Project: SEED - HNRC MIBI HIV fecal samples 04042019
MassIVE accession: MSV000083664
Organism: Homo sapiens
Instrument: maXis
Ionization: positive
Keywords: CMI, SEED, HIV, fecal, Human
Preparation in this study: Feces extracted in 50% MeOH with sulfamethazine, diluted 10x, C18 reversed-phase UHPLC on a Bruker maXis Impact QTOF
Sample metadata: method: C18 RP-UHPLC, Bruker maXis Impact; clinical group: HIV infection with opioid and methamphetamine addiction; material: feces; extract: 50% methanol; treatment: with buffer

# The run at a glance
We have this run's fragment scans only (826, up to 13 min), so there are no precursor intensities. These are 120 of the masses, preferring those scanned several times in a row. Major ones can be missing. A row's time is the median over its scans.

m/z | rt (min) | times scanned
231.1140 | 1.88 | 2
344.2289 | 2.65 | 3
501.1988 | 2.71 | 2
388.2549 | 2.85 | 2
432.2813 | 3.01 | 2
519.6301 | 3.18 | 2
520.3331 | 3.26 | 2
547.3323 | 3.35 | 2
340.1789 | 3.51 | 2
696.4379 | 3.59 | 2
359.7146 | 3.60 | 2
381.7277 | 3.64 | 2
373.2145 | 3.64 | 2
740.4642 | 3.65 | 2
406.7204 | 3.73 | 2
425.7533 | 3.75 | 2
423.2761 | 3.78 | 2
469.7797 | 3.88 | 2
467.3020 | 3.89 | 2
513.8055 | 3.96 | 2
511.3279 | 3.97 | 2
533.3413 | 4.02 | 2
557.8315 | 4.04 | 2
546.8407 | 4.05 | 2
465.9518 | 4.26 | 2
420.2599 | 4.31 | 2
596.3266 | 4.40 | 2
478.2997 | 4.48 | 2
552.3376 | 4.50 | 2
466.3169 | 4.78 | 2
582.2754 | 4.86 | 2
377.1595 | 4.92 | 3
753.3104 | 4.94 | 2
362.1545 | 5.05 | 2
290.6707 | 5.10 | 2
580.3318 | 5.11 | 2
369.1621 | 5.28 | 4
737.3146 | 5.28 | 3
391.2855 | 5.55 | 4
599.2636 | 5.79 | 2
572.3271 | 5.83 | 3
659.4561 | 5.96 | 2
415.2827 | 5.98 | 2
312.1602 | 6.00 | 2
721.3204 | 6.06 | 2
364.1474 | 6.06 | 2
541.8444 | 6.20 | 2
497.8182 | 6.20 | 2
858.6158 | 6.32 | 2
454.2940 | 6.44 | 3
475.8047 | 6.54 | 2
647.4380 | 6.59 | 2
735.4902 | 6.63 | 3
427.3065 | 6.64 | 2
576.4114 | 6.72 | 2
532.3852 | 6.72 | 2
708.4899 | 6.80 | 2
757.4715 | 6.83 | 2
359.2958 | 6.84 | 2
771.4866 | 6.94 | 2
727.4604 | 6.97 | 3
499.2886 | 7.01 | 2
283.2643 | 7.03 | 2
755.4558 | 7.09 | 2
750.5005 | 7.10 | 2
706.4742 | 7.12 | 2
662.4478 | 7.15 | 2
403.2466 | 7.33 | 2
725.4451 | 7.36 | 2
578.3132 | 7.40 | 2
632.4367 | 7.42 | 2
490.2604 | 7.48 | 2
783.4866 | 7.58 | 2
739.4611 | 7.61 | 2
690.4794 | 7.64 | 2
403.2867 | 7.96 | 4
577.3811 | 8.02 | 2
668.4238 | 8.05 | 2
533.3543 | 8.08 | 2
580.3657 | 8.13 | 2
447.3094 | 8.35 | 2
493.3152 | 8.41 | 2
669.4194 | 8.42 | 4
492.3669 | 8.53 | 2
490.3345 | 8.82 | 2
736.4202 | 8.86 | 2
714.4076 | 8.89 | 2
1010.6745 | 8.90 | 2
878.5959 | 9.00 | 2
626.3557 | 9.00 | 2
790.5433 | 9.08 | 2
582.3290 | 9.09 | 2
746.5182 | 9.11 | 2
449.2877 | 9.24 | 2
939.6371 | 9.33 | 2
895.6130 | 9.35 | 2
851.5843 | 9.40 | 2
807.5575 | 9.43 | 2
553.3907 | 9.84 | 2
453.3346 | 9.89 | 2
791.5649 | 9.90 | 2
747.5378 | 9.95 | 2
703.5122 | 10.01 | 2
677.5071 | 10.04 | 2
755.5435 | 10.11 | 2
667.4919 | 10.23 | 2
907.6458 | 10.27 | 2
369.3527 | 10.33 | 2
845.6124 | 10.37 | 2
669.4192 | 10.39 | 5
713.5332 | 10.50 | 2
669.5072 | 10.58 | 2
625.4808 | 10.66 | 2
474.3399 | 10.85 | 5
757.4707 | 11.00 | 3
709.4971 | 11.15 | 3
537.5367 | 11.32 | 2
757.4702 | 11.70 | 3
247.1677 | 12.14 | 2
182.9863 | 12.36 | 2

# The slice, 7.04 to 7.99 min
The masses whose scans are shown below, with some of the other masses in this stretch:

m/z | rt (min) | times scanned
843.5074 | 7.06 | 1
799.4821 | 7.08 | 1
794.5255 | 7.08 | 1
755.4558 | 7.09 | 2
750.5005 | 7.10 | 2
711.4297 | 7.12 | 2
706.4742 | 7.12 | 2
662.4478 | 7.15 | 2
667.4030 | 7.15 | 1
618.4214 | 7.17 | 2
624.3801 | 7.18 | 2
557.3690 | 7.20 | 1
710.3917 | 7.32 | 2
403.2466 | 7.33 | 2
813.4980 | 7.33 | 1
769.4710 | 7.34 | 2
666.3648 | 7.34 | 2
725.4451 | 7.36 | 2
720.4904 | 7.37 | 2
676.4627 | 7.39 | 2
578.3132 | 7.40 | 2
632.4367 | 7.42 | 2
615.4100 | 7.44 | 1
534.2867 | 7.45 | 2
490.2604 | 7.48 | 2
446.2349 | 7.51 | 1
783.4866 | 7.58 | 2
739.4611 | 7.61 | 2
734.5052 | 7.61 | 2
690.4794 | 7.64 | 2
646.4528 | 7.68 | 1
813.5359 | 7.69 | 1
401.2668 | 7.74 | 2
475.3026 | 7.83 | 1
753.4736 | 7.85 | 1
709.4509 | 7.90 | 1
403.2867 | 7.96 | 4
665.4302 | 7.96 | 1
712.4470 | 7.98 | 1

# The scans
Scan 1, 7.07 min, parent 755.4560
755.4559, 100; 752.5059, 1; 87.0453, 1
Ion formula C38H68NaO13+; adduct and structure open. This ion alone may not settle the call.

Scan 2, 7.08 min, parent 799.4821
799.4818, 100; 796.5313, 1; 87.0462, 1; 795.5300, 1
Ion formula C40H72NaO14+; adduct and structure open. This ion alone may not settle the call.

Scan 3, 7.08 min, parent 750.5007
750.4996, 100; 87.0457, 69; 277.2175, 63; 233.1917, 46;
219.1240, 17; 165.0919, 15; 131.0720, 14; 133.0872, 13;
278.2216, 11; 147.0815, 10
Tentatively CCCCCCCCc1ccc(OCCOCCOCCOCCOCCOCCOCCOCCOCCOCCOCCOC(C)=O)cc1 or a related isomer (C38H68O13, [M+NH4]+).
Peaks:
m/z 87.0457 C4H7O2+
m/z 131.0720 C6H11O3+
m/z 133.0872 C6H13O3+
m/z 147.0815 C10H11O+
m/z 165.0919 C10H13O2+
m/z 219.1240 C10H19O5+
m/z 233.1917 C16H25O+
m/z 277.2175 C18H29O2+
m/z 750.4996 precursor

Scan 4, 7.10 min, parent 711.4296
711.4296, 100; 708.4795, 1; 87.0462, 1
Ion formula C36H64NaO12+; adduct and structure open. This ion alone may not settle the call.

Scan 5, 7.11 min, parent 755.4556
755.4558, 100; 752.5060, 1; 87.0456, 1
Comes out with scan 3, and together they fit one molecule, C38H68O13, as [M+NH4]+ there and [M+Na]+ here. The ion is then C38H68NaO13+.

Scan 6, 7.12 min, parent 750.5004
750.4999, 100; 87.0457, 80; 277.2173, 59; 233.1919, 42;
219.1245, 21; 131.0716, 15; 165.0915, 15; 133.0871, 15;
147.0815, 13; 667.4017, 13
Tentatively CCCCCCCCc1ccc(OCCOCCOCCOCCOCCOCCOCCOCCOCCOCCOCCOC(C)=O)cc1 or a related isomer (C38H68O13, [M+NH4]+).
Peaks:
m/z 87.0457 C4H7O2+
m/z 131.0716 C6H11O3+
m/z 133.0871 C6H13O3+
m/z 147.0815 C10H11O+
m/z 165.0915 C10H13O2+
m/z 219.1245 C10H19O5+
m/z 233.1919 C16H25O+
m/z 277.2173 C18H29O2+
m/z 750.4999 precursor

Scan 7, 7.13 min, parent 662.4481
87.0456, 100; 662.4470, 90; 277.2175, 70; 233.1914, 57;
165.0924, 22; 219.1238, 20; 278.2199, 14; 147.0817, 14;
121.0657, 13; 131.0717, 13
Tentatively CCCCCCCCc1ccc(OCCOCCOCCOCCOCCOCCOCCOCCOCCOC(C)=O)cc1 or a related isomer (C34H60O11, [M+NH4]+).
Structure candidates for C34H60O11 [M+NH4]+, most likely first:
CCCCCCCCc1ccc(OCCOCCOCCOCCOCCOCCOCCOCCOCCOC(C)=O)cc1: 0.22
CC(=O)OCCOCCOCCOCCOCCOCCOCCOCCOCCOc1ccc(C(C)(C)CC(C)(C)C)cc1 (in silico): 0.06
not listed: 0.72
Peaks:
m/z 87.0456 C4H7O2+
m/z 121.0657 C8H9O+
m/z 131.0717 C6H11O3+
m/z 147.0817 C10H11O+
m/z 165.0924 C10H13O2+
m/z 219.1238 C10H19O5+
m/z 233.1914 C16H25O+
m/z 277.2175 C18H29O2+
m/z 662.4470 precursor

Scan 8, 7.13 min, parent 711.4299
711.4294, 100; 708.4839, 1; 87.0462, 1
Ion formula C36H64NaO12+; adduct and structure open. This ion alone may not settle the call.

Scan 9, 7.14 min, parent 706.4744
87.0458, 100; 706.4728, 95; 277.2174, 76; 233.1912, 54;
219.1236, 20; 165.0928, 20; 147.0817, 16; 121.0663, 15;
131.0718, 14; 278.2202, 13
Low-mass fragments fit 121.0663 C8H9O+, 87.0458 C4H7O2+. No confident formula. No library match.

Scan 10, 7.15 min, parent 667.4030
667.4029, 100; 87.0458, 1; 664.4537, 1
Elutes with scan 7, and together they fit one molecule, C34H60O11, as [M+NH4]+ there and [M+Na]+ here. Tentatively CCCCCCCCc1ccc(OCCOCCOCCOCCOCCOCCOCCOCCOCCOC(C)=O)cc1 or a related isomer (C34H60O11, [M+Na]+). This ion alone may not settle the call.
Peaks:
m/z 87.0458 C4H7O2+
m/z 667.4029 precursor

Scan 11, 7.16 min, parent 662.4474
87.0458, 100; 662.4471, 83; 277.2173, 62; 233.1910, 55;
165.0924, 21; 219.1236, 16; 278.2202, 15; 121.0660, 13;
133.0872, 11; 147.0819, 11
Tentatively CCCCCCCCc1ccc(OCCOCCOCCOCCOCCOCCOCCOCCOCCOC(C)=O)cc1 or a related isomer (C34H60O11, [M+NH4]+).
Structure candidates for C34H60O11 [M+NH4]+, most likely first:
CCCCCCCCc1ccc(OCCOCCOCCOCCOCCOCCOCCOCCOCCOC(C)=O)cc1: 0.22
CC(=O)OCCOCCOCCOCCOCCOCCOCCOCCOCCOc1ccc(C(C)(C)CC(C)(C)C)cc1 (in silico): 0.06
not listed: 0.72
Peaks:
m/z 87.0458 C4H7O2+
m/z 121.0660 C8H9O+
m/z 133.0872 C6H13O3+
m/z 147.0819 C10H11O+
m/z 165.0924 C10H13O2+
m/z 219.1236 C10H19O5+
m/z 233.1910 C16H25O+
m/z 277.2173 C18H29O2+
m/z 662.4471 precursor

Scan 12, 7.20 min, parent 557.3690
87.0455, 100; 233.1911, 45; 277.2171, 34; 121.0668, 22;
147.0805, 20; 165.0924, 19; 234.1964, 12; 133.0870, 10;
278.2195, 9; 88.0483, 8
Tentatively CCCCCCCCc1ccc(OCCOCCOCCOCCOCCOCCOCCOC(C)=O)cc1 (C30H52O9, [M+H]+).
Structure candidates for C30H52O9 [M+H]+, most likely first:
CCCCCCCCc1ccc(OCCOCCOCCOCCOCCOCCOCCOC(C)=O)cc1: 0.61
not listed: 0.39
Peaks:
m/z 87.0455 C4H7O2+
m/z 121.0668 C8H9O+
m/z 133.0870 C6H13O3+
m/z 147.0805 C10H11O+
m/z 165.0924 C10H13O2+
m/z 233.1911 C16H25O+
m/z 277.2171 C18H29O2+

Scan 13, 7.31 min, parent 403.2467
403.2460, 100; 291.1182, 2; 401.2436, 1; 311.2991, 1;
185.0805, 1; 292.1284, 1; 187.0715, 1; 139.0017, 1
Ion formula C22H36NaO5+; adduct and structure open. A better scan would help confirm this.

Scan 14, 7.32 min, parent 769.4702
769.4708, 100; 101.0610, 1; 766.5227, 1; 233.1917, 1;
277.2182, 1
Ion formula probably C39H70NaO13+. This ion alone may not settle the call.
Peaks:
m/z 101.0610 C5H9O2+
m/z 233.1917 C16H25O+
m/z 769.4708 precursor

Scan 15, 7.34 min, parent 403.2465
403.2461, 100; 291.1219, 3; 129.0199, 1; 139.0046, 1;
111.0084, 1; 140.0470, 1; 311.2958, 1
Ion formula probably C22H36NaO5+.
Structure candidates for C22H36O5 [M+Na]+, most likely first:
dioctyl furan-2,5-dicarboxylate, CCCCCCCCOC(=O)c1ccc(C(=O)OCCCCCCCC)o1: 0.21
bis(2-ethylhexyl) furan-2,5-dicarboxylate, CCCCC(CC)COC(=O)c1ccc(C(=O)OCC(CC)CCCC)o1: 0.10
bis(2-ethylhexyl) furan-2,4-dicarboxylate, CCCCC(CC)COC(=O)c1coc(C(=O)OCC(CC)CCCC)c1: 0.06
bis(2-ethylhexyl) furan-3,4-dicarboxylate, CCCCC(CC)COC(=O)c1cocc1C(=O)OCC(CC)CCCC: 0.05
dioctyl furan-3,4-dicarboxylate, CCCCCCCCOC(=O)c1cocc1C(=O)OCCCCCCCC: 0.04
not listed: 0.54
Peaks:
m/z 111.0084 C5H3O3+
m/z 129.0199 C5H5O4+
m/z 140.0470 C7H8O3+•
m/z 291.1219 C14H20NaO5+ (C8H16 lost)
m/z 403.2461 precursor

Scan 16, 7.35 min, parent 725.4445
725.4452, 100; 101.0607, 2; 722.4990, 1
Ion C37H66NaO12+, likely [M+Na]+ of C37H66O12; structure open. This ion alone may not settle the call.
Peaks:
m/z 101.0607 C5H9O2+
m/z 725.4452 precursor

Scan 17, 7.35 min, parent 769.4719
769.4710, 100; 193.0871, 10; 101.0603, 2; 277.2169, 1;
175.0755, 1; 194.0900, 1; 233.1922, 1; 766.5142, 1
Ion C39H70NaO13+, likely [M+Na]+ of C39H70O13; structure open. This ion alone may not settle the call.
Peaks:
m/z 101.0603 C5H9O2+
m/z 193.0871 C11H13O3+
m/z 233.1922 C16H25O+
m/z 769.4710 precursor

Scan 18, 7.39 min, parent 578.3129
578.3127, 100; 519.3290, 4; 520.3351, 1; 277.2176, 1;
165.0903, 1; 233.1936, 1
Ion formula probably C29H49NNaO7S+. This ion alone may not settle the call.

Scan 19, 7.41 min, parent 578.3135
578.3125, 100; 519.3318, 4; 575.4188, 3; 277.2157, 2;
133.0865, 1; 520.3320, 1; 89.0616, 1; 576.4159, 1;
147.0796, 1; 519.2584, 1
Ion formula probably C29H49NNaO7S+. This ion alone may not settle the call.
Peaks:
m/z 147.0796 C8H12NaO+
m/z 277.2157 C16H30NaO2+
m/z 519.3318 C28H48NaO7+ (CHNS lost)
m/z 578.3125 precursor

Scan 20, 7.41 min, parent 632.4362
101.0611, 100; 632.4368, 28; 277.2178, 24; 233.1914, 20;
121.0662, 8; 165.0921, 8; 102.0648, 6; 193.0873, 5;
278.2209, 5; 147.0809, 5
Ion C33H62NO10+, likely [M+NH4]+ of C33H58O10; structure open.
Structure candidates for C33H58O10 [M+NH4]+, most likely first:
CCC(=O)OCCOCCOCCOCCOCCOCCOCCOCCOc1ccc(C(C)(C)CC(C)(C)C)cc1 (in silico): 0.08
CCCCCCCCc1ccc(OCCOCCOCCOCCOCCOCCOCCOCCC(=O)OCC)cc1: 0.03
not listed: 0.89
Peaks:
m/z 101.0611 C5H9O2+
m/z 121.0662 C8H9O+
m/z 147.0809 C10H11O+
m/z 165.0921 C10H13O2+
m/z 193.0873 C11H13O3+
m/z 233.1914 C16H25O+
m/z 277.2178 C18H29O2+
m/z 632.4368 precursor

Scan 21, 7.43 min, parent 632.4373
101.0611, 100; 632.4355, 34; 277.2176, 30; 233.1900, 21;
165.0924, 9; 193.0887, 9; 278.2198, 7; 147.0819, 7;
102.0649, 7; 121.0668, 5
Ion C33H62NO10+, likely [M+NH4]+ of C33H58O10; structure open.
Structure candidates for C33H58O10 [M+NH4]+, most likely first:
CCC(=O)OCCOCCOCCOCCOCCOCCOCCOCCOc1ccc(C(C)(C)CC(C)(C)C)cc1 (in silico): 0.08
CCCCCCCCc1ccc(OCCOCCOCCOCCOCCOCCOCCOCCC(=O)OCC)cc1: 0.03
not listed: 0.89
Peaks:
m/z 101.0611 C5H9O2+
m/z 121.0668 C8H9O+
m/z 147.0819 C10H11O+
m/z 165.0924 C10H13O2+
m/z 193.0887 C11H13O3+
m/z 277.2176 C18H29O2+
m/z 632.4355 precursor

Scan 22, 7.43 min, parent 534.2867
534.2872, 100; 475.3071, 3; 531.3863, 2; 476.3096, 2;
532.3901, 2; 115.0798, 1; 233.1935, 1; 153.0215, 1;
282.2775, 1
Ion formula probably C27H45NNaO6S+. A better scan would help confirm this.

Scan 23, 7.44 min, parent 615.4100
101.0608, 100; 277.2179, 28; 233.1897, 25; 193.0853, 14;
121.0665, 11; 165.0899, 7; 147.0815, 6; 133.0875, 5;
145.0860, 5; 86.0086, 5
Appears at about the same time as scan 20, and the two masses fit one molecule, C33H58O10, as [M+NH4]+ there and [M+H]+ here. So this ion is probably C33H59O10+.
Peaks:
m/z 101.0608 C5H9O2+
m/z 121.0665 C8H9O+
m/z 133.0875 C6H13O3+
m/z 145.0860 C7H13O3+
m/z 147.0815 C10H11O+
m/z 277.2179 C18H29O2+

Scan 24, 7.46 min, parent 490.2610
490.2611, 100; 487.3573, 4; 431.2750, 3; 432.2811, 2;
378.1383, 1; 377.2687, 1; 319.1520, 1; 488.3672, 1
Ion formula probably C25H41NNaO5S+. This ion alone may not settle the call.

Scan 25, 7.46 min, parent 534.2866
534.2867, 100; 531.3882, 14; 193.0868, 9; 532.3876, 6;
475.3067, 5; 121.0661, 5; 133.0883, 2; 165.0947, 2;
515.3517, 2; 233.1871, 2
Ion formula probably C27H45NNaO6S+. A better scan would help confirm this.
Peaks:
m/z 121.0661 C8H9O+
m/z 165.0947 C7H17O2S+
m/z 193.0868 C11H13O3+
m/z 475.3067 C26H44NaO6+ (CHNS lost)
m/z 534.2867 precursor

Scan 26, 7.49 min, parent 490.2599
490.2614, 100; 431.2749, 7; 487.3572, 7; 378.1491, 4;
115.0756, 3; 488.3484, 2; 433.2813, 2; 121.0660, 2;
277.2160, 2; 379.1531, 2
Ion formula probably C25H41NNaO5S+. This ion alone may not settle the call.

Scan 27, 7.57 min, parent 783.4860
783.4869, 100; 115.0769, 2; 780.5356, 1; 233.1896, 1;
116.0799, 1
Ion C40H72NaO13+, likely [M+Na]+ of C40H72O13; structure open. This ion alone may not settle the call.
Peaks:
m/z 115.0769 C6H11O2+
m/z 233.1896 C14H26NaO+
m/z 783.4869 precursor

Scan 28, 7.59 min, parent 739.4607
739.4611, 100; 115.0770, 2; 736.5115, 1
Tentatively CCCCCCCCc1ccc(OCCOCCOCCOCCOCCOCCOCCOCCOCCOCCOC(=O)CCC)cc1 (C38H68O12, [M+Na]+). This ion alone may not settle the call.
Peaks:
m/z 115.0770 C6H11O2+
m/z 739.4611 precursor

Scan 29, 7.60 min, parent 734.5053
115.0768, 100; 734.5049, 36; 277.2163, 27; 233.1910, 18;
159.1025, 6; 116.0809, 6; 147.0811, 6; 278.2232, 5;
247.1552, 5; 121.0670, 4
Comes out with scan 28, and together they fit one molecule, C38H68O12, as [M+Na]+ there and [M+NH4]+ here. Tentatively CCCCCCCCc1ccc(OCCOCCOCCOCCOCCOCCOCCOCCOCCOCCOC(=O)CCC)cc1 (C38H68O12, [M+NH4]+). Class: Phenol ethers.
Structure candidates, most likely first:
CCCCCCCCc1ccc(OCCOCCOCCOCCOCCOCCOCCOCCOCCOCCOC(=O)CCC)cc1 as [M+NH4]+: 0.61
C=COCCOCCOCCOCCOCCOCCOCCOCCOCCOCCOCCOc1ccc(CCCCCCCC)cc1 as [M+NH4]+: 0.05
CCCCCCCCc1ccc(OCCOCCOCCOCCOCCOCCOCCOCCOCCOCCOCCOCCN)cc1 as [M+H]+: 0.04
CCCC(=O)OCCOCCOCCOCCOCCOCCOCCOCCOCCOCCOc1ccc(C(C)(C)CC(C)(C)C)cc1 as [M+NH4]+ (in silico): 0.03
not listed: 0.27
Peaks:
m/z 115.0768 C6H11O2+
m/z 121.0670 C8H9O+
m/z 147.0811 C10H11O+
m/z 159.1025 C8H15O3+
m/z 233.1910 C16H25O+
m/z 247.1552 C12H23O5+
m/z 277.2163 C18H29O2+
m/z 734.5049 precursor

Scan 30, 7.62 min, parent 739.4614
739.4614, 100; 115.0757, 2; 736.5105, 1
Tentatively CCCCCCCCc1ccc(OCCOCCOCCOCCOCCOCCOCCOCCOCCOCCOC(=O)CCC)cc1 (C38H68O12, [M+Na]+). This ion alone may not settle the call.
Peaks:
m/z 115.0757 C6H11O2+
m/z 739.4614 precursor

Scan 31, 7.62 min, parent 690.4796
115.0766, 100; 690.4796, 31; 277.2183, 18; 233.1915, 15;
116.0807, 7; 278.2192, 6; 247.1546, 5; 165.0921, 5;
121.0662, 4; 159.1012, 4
Tentatively CCCCCCCCc1ccc(OCCOCCOCCOCCOCCOCCOCCOCCOCCOC(=O)CCC)cc1 (C36H64O11, [M+NH4]+).
Structure candidates, most likely first:
CCCCCCCCc1ccc(OCCOCCOCCOCCOCCOCCOCCOCCOCCOC(=O)CCC)cc1 as [M+NH4]+: 0.62
C=COCCOCCOCCOCCOCCOCCOCCOCCOCCOCCOc1ccc(CCCCCCCC)cc1 as [M+NH4]+: 0.06
CCCCCCCCc1ccc(OCCOCCOCCOCCOCCOCCOCCOCCOCCOCCOCCN)cc1 as [M+H]+: 0.05
not listed: 0.27
Peaks:
m/z 115.0766 C6H11O2+
m/z 121.0662 C8H9O+
m/z 165.0921 C10H13O2+
m/z 233.1915 C16H25O+
m/z 247.1546 C12H23O5+
m/z 277.2183 C18H29O2+
m/z 690.4796 precursor

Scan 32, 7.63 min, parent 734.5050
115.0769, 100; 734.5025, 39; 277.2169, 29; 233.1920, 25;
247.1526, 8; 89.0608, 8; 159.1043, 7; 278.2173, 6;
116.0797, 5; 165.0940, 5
Comes out with scan 28, and together they fit one molecule, C38H68O12, as [M+Na]+ there and [M+NH4]+ here. Tentatively CCCCCCCCc1ccc(OCCOCCOCCOCCOCCOCCOCCOCCOCCOCCOC(=O)CCC)cc1 (C38H68O12, [M+NH4]+).
Structure candidates, most likely first:
CCCCCCCCc1ccc(OCCOCCOCCOCCOCCOCCOCCOCCOCCOCCOC(=O)CCC)cc1 as [M+NH4]+: 0.60
C=COCCOCCOCCOCCOCCOCCOCCOCCOCCOCCOCCOc1ccc(CCCCCCCC)cc1 as [M+NH4]+: 0.05
CCCCCCCCc1ccc(OCCOCCOCCOCCOCCOCCOCCOCCOCCOCCOCCOCCN)cc1 as [M+H]+: 0.04
CCCC(=O)OCCOCCOCCOCCOCCOCCOCCOCCOCCOCCOc1ccc(C(C)(C)CC(C)(C)C)cc1 as [M+NH4]+ (in silico): 0.03
not listed: 0.28
Peaks:
m/z 89.0608 C4H9O2+
m/z 115.0769 C6H11O2+
m/z 233.1920 C16H25O+
m/z 277.2169 C18H29O2+
m/z 734.5025 precursor

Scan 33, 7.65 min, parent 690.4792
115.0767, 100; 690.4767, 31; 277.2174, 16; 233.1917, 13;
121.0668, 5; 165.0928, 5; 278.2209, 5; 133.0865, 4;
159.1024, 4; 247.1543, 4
Tentatively CCCCCCCCc1ccc(OCCOCCOCCOCCOCCOCCOCCOCCOCCOC(=O)CCC)cc1 (C36H64O11, [M+NH4]+).
Structure candidates, most likely first:
CCCCCCCCc1ccc(OCCOCCOCCOCCOCCOCCOCCOCCOCCOC(=O)CCC)cc1 as [M+NH4]+: 0.61
C=COCCOCCOCCOCCOCCOCCOCCOCCOCCOCCOc1ccc(CCCCCCCC)cc1 as [M+NH4]+: 0.06
CCCCCCCCc1ccc(OCCOCCOCCOCCOCCOCCOCCOCCOCCOCCOCCN)cc1 as [M+H]+: 0.05
not listed: 0.28
Peaks:
m/z 115.0767 C6H11O2+
m/z 121.0668 C8H9O+
m/z 133.0865 C6H13O3+
m/z 159.1024 C8H15O3+
m/z 165.0928 C10H13O2+
m/z 233.1917 C16H25O+
m/z 247.1543 C12H23O5+
m/z 277.2174 C18H29O2+
m/z 690.4767 precursor

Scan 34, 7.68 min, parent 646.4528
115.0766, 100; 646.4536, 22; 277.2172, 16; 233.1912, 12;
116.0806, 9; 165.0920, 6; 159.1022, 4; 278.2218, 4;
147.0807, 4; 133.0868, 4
Tentatively CCCCCCCCc1ccc(OCCOCCOCCOCCOCCOCCOCCOCCOC(=O)CCC)cc1 (C34H60O10, [M+NH4]+). Class: Benzene and substituted derivatives.
Structure candidates, most likely first:
CCCCCCCCc1ccc(OCCOCCOCCOCCOCCOCCOCCOCCOC(=O)CCC)cc1 as [M+NH4]+: 0.69
CCCCCCCCc1ccc(OCCOCCOCCOCCOCCOCCOCCOCCOCCOCCN)cc1 as [M+H]+: 0.05
C=COCCOCCOCCOCCOCCOCCOCCOCCOCCOc1ccc(CCCCCCCC)cc1 as [M+NH4]+: 0.05
not listed: 0.21
Peaks:
m/z 115.0766 C6H11O2+
m/z 165.0920 C10H13O2+
m/z 233.1912 C16H25O+
m/z 277.2172 C18H29O2+
m/z 646.4536 precursor

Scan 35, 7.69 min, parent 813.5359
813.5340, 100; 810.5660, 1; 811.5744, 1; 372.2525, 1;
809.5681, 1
Ion formula C42H78NaO13+; adduct and structure open. This ion alone may not settle the call.

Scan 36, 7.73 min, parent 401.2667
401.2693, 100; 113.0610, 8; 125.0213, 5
Ion formula probably C23H38NaO4+. A better scan would help confirm this.
Peaks:
m/z 113.0610 C6H9O2+
m/z 125.0213 C4H6NaO3+
m/z 401.2693 precursor

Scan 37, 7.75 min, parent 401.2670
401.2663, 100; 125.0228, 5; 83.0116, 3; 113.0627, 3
Ion formula probably C23H38NaO4+.
Peaks:
m/z 83.0116 C2H4NaO2+
m/z 125.0228 C4H6NaO3+
m/z 401.2663 precursor

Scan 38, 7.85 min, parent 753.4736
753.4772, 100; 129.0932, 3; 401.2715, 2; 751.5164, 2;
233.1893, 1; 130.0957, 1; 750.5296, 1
Ion formula probably C39H70NaO12+. This ion alone may not settle the call.
Peaks:
m/z 129.0932 C7H13O2+
m/z 233.1893 C14H26NaO+
m/z 753.4772 precursor

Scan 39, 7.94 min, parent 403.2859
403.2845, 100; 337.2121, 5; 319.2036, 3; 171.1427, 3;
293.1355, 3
Ion formula probably C25H39O4+.

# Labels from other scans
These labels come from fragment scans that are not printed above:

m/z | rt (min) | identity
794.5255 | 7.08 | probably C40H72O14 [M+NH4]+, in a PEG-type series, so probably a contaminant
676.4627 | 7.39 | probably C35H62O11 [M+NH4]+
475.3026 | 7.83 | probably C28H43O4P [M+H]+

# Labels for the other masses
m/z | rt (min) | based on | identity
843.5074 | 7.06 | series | probably an ethoxylated polymer, in a series with steps of C2H4O
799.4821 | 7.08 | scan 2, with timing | probably [M+Na]+ of the molecule that gives 794.5255 (C40H72O14), in a PEG-type series, so probably a contaminant
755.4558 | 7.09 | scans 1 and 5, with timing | probably [M+Na]+ of the molecule that gives 750.5005 (C38H68O13), usually a lab contaminant
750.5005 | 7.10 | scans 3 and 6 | tentatively CCCCCCCCc1ccc(OCCOCCOCCOCCOCCOCCOCCOCCOCCOCCOCCOC(C)=O)cc1 or an isomer, C38H68O13 [M+NH4]+, usually a lab contaminant
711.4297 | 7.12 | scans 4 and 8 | probably C36H64NaO12+, in a PEG-type series, so probably a contaminant
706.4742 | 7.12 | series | probably an ethoxylated polymer, in a series with steps of C2H4O
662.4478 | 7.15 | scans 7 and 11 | tentatively CCCCCCCCc1ccc(OCCOCCOCCOCCOCCOCCOCCOCCOCCOC(C)=O)cc1 or an isomer, C34H60O11 [M+NH4]+, usually a lab contaminant
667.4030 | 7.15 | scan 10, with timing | probably [M+Na]+ of the molecule that gives 662.4478 (C34H60O11), usually a lab contaminant
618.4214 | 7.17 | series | probably an ethoxylated polymer, in a series with steps of C2H4O
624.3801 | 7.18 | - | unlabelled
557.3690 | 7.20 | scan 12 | tentatively CCCCCCCCc1ccc(OCCOCCOCCOCCOCCOCCOCCOC(C)=O)cc1, C30H52O9 [M+H]+, usually a lab contaminant
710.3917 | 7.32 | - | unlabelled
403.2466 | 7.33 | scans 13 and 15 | probably C22H36NaO5+
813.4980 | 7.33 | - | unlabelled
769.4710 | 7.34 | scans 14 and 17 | probably C39H70O13 [M+Na]+
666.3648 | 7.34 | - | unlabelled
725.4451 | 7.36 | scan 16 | probably C37H66O12 [M+Na]+
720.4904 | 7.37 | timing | probably [M+NH4]+ of the molecule that gives 725.4451 (C37H66O12)
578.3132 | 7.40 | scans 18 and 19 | tentatively C29H49NNaO7S+
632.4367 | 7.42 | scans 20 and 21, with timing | probably [M+NH4]+ of the molecule that gives 615.4100 (C33H58O10)
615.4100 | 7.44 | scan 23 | probably C33H58O10 [M+H]+
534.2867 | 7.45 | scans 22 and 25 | tentatively C27H45NNaO6S+
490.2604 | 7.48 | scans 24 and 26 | tentatively C25H41NNaO5S+
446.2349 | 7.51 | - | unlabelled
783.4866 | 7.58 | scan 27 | probably C40H72O13 [M+Na]+
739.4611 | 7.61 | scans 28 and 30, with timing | probably [M+Na]+ of the molecule that gives 734.5052 (C38H68O12), usually a lab contaminant
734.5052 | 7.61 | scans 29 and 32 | tentatively CCCCCCCCc1ccc(OCCOCCOCCOCCOCCOCCOCCOCCOCCOCCOC(=O)CCC)cc1, C38H68O12 [M+NH4]+, usually a lab contaminant
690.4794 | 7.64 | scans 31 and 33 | tentatively CCCCCCCCc1ccc(OCCOCCOCCOCCOCCOCCOCCOCCOCCOC(=O)CCC)cc1, C36H64O11 [M+NH4]+, usually a lab contaminant
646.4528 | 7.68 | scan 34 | tentatively CCCCCCCCc1ccc(OCCOCCOCCOCCOCCOCCOCCOCCOC(=O)CCC)cc1, C34H60O10 [M+NH4]+, usually a lab contaminant
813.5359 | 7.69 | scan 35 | probably C42H78NaO13+
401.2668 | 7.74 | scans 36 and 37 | tentatively C23H38NaO4+
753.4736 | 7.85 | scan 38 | tentatively C39H70NaO12+
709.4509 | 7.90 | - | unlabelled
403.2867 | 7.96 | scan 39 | tentatively C25H39O4+
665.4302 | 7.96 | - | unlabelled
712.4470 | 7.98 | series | probably an ethoxylated polymer, in a series with steps of C2H4O

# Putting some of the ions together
- At 7.08 min, 2 masses probably come from one molecule, C40H72O14, in a PEG-type series, so probably a contaminant: 794.5255 [M+NH4]+ and 799.4821 [M+Na]+.
- At 7.10 min, 2 masses probably come from one molecule, tentatively CCCCCCCCc1ccc(OCCOCCOCCOCCOCCOCCOCCOCCOCCOCCOCCOC(C)=O)cc1 or an isomer (C38H68O13), usually a lab contaminant: 750.5005 [M+NH4]+ and 755.4558 [M+Na]+.
- At 7.15 min, 2 masses probably come from one molecule, tentatively CCCCCCCCc1ccc(OCCOCCOCCOCCOCCOCCOCCOCCOCCOC(C)=O)cc1 or an isomer (C34H60O11), usually a lab contaminant: 662.4478 [M+NH4]+ and 667.4030 [M+Na]+.
- At 7.36 min, 2 masses probably come from one molecule, C37H66O12: 725.4451 [M+Na]+ and 720.4904 [M+NH4]+.
- At 7.44 min, 2 masses probably come from one molecule, C33H58O10: 615.4100 [M+H]+ and 632.4367 [M+NH4]+.
- At 7.61 min, 2 masses probably come from one molecule, tentatively CCCCCCCCc1ccc(OCCOCCOCCOCCOCCOCCOCCOCCOCCOCCOC(=O)CCC)cc1 (C38H68O12), usually a lab contaminant: 734.5052 [M+NH4]+ and 739.4611 [M+Na]+.